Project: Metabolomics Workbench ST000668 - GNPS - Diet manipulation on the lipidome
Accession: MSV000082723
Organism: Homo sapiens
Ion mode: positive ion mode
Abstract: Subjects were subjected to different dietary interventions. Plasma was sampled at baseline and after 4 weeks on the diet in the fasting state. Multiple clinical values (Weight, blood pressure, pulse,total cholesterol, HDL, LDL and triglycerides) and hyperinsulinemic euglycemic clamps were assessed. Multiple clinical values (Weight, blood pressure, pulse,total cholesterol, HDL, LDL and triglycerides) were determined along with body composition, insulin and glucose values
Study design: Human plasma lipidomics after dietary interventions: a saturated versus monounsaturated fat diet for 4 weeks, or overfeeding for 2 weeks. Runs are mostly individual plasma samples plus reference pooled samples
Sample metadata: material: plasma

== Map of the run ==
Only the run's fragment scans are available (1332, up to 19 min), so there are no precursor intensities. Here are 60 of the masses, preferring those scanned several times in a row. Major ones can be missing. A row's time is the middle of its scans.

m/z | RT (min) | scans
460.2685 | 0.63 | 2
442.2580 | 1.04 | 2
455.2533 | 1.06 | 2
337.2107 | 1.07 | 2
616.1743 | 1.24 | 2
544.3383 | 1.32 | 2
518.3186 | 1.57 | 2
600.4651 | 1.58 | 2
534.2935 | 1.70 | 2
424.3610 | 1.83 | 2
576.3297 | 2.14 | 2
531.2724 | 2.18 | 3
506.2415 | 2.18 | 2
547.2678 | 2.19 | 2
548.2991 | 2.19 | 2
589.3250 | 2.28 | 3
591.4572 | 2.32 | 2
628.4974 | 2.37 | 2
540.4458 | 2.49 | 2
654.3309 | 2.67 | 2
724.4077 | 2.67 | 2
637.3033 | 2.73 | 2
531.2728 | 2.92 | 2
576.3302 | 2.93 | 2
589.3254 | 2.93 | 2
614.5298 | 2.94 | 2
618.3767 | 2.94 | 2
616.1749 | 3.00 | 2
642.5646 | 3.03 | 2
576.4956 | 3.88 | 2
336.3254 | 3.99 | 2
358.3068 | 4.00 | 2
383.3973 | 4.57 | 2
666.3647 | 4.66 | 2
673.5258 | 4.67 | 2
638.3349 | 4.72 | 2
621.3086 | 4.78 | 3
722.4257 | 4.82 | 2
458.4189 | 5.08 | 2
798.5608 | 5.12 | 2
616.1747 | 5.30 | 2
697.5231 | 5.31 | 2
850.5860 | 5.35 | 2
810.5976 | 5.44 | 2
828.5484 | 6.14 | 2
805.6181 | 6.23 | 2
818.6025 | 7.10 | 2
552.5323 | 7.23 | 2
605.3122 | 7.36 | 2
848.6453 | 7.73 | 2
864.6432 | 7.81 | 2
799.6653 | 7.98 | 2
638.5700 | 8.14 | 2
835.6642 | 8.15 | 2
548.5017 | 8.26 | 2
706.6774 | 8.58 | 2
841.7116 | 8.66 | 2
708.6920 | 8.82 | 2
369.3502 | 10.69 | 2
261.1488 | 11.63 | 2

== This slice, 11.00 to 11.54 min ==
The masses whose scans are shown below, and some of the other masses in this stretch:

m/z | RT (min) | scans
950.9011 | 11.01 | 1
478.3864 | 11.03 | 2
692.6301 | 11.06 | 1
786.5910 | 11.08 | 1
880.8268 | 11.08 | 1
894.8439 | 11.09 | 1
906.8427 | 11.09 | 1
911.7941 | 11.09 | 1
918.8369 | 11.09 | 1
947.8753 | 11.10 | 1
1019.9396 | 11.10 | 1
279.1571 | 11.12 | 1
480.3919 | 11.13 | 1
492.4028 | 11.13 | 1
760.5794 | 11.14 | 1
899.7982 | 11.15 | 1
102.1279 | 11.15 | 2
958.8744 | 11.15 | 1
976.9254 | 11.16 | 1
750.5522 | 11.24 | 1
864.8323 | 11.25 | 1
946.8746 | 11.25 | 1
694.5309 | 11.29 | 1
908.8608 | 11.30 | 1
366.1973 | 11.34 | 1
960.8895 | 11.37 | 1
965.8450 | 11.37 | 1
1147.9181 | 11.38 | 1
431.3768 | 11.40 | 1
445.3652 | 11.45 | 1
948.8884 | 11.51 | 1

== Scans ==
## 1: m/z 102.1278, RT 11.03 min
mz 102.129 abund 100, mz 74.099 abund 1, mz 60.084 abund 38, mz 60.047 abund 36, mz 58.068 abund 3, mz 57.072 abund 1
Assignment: Tentative composition C6H16N+. Possibly formed in the source.

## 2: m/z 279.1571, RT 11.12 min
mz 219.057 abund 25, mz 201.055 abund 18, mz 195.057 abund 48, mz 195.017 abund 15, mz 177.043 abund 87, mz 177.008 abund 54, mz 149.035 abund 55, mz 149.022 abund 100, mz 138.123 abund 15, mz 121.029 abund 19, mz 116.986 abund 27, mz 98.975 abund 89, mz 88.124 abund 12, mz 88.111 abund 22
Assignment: Ion C16H23O4+, likely [M+H]+ of C16H22O4; structure open. Much of the strong signal is not assigned to this ion.

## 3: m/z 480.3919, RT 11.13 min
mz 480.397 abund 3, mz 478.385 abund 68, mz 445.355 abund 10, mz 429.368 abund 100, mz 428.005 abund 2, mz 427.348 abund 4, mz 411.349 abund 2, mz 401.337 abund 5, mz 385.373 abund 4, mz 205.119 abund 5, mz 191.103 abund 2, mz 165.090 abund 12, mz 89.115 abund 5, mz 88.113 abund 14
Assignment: Neutral losses: H2O + NH3 to 445.355. Small ions: 88.113 C5H14N+.

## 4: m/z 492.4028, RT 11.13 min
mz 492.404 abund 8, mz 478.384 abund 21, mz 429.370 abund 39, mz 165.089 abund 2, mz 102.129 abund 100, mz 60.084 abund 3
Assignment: Formula candidates: C30H54NO4+, score 0.51. The first would be C30H53NO4 as [M+H]+. If C30H54NO4+: fragments: 429.370 C29H49O2+, 102.129 C6H16N+.

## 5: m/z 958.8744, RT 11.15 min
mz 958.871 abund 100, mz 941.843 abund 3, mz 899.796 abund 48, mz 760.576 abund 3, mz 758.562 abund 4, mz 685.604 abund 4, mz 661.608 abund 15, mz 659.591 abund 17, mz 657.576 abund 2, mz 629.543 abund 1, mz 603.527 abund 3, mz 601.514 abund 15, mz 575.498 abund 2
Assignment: Ion formula C61H116NO6+; adduct and structure open.

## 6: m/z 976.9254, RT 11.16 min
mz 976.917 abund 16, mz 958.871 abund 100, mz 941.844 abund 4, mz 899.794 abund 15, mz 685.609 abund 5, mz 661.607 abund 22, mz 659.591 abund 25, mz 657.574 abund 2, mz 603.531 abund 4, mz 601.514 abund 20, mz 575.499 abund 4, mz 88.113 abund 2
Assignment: Tentative composition C62H122NO6+. Much of the strong signal is not assigned to this ion.

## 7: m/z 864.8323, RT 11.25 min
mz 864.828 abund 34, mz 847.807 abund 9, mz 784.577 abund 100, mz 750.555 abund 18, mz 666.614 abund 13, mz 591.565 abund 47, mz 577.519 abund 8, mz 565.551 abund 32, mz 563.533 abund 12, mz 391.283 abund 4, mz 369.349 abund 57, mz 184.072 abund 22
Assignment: Ion formula C55H110NO5+; adduct and structure open. Much of the strong signal is not assigned to this ion.

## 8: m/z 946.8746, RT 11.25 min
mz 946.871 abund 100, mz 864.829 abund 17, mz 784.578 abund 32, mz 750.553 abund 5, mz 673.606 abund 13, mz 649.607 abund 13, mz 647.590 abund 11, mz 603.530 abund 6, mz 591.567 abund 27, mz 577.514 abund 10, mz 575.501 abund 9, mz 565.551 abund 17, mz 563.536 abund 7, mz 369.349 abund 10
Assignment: Lipid: TG 57:2 (C60H112O6, [M+NH4]+). Sum composition; the individual chains are not resolved.
Peaks: 369.349 C27H45+; 563.536 C37H71O3+; 565.551 C37H73O3+; 575.501 C37H67O4+; 591.567 C39H75O3+; 603.530 C39H71O4+; 864.829 C59H108O3+•; 946.871 C60H116NO6+ (precursor)

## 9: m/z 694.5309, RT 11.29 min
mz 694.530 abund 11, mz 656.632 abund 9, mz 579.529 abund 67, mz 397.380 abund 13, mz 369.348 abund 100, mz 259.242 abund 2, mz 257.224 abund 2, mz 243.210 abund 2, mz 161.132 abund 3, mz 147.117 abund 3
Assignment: Tentative composition C37H77NO8P+. This scan alone may not settle the call.

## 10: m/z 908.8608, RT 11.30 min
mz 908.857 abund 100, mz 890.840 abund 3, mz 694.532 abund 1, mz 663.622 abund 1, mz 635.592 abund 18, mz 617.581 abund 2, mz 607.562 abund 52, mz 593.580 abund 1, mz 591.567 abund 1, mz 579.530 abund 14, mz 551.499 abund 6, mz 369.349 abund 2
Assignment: Lipid: TG 54:0 (C57H110O6, [M+NH4]+). Only the total of carbons and double bonds is known.
Peaks: 369.349 C27H45+; 551.499 C35H67O4+; 579.530 C37H71O4+; 607.562 C39H75O4+; 635.592 C41H79O4+; 908.857 C57H114NO6+ (precursor)

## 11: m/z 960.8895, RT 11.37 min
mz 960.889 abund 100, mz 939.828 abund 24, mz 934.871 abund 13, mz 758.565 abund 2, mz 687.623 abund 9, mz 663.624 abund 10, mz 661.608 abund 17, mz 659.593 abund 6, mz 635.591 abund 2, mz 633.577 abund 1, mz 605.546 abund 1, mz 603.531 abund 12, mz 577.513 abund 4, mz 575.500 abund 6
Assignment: triacylglycerol; TG 58:2; C61H114O6; [M+NH4]+.
Peaks: 575.500 C37H67O4+; 603.531 C39H71O4+; 605.546 C39H73O4+; 633.577 C41H77O4+; 659.593 C43H79O4+; 661.608 C43H81O4+; 663.624 C43H83O4+; 687.623 C45H83O4+; 960.889 C61H118NO6+ (precursor)

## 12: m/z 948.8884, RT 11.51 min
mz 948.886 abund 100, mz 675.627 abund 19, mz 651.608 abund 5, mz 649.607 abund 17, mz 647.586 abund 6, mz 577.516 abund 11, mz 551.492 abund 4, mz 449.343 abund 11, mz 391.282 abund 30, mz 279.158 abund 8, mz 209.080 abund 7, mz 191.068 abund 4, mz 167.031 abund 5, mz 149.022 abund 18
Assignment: triacylglycerol; TG 57:1; C60H114O6; [M+NH4]+.
Peaks: 149.022 C8H5O3+; 209.080 C11H13O4+; 279.158 C16H23O4+; 391.282 C24H39O4+; 577.516 C37H69O4+; 647.586 C41H77NO4+•; 675.627 C44H83O4+; 948.886 C60H118NO6+ (precursor)

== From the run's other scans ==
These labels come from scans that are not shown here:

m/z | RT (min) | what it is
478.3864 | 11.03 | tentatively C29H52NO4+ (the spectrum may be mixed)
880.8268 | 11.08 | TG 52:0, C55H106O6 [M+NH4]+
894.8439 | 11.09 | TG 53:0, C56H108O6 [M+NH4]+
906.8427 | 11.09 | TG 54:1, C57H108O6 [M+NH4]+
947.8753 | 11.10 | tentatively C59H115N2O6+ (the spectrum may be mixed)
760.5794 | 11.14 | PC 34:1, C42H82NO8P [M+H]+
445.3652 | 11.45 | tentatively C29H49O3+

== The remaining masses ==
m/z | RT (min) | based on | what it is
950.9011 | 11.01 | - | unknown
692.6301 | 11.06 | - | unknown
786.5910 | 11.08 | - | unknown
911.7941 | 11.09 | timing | probably [M+Na]+ of the molecule that gives 906.8427 (TG 54:1)
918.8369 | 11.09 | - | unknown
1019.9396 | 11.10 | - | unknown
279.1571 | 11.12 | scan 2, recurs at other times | probably C16H22O4 [M+H]+ (the spectrum may be mixed) (perhaps background, or a peak's tail)
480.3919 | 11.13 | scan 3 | unknown
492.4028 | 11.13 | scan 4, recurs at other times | unknown (perhaps background, or a peak's tail)
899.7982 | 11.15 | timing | probably [M+Na]+ of the molecule that gives 894.8439 (TG 53:0)
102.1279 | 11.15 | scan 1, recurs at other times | tentatively C6H16N+ (perhaps background, or a peak's tail)
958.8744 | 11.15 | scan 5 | probably C61H116NO6+
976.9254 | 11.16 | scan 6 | tentatively C62H122NO6+ (the spectrum may be mixed)
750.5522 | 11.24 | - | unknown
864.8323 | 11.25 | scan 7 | probably C55H110NO5+ (the spectrum may be mixed)
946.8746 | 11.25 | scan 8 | TG 57:2, C60H112O6 [M+NH4]+
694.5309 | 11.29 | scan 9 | tentatively C37H77NO8P+
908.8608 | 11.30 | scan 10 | TG 54:0, C57H110O6 [M+NH4]+
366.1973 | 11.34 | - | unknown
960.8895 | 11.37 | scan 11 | TG 58:2, C61H114O6 [M+NH4]+
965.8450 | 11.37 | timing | probably [M+Na]+ of the molecule that gives 960.8895 (TG 58:2)
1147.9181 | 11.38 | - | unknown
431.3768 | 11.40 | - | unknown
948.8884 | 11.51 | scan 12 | TG 57:1, C60H114O6 [M+NH4]+

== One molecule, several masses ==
- At 11.09 min, 2 masses probably come from one molecule, TG 53:0 (C56H108O6): 894.8439 [M+NH4]+ and 899.7982 [M+Na]+.
- At 11.09 min, 2 masses probably come from one molecule, TG 54:1 (C57H108O6): 906.8427 [M+NH4]+ and 911.7941 [M+Na]+.
- At 11.37 min, 2 masses probably come from one molecule, TG 58:2 (C61H114O6): 960.8895 [M+NH4]+ and 965.8450 [M+Na]+.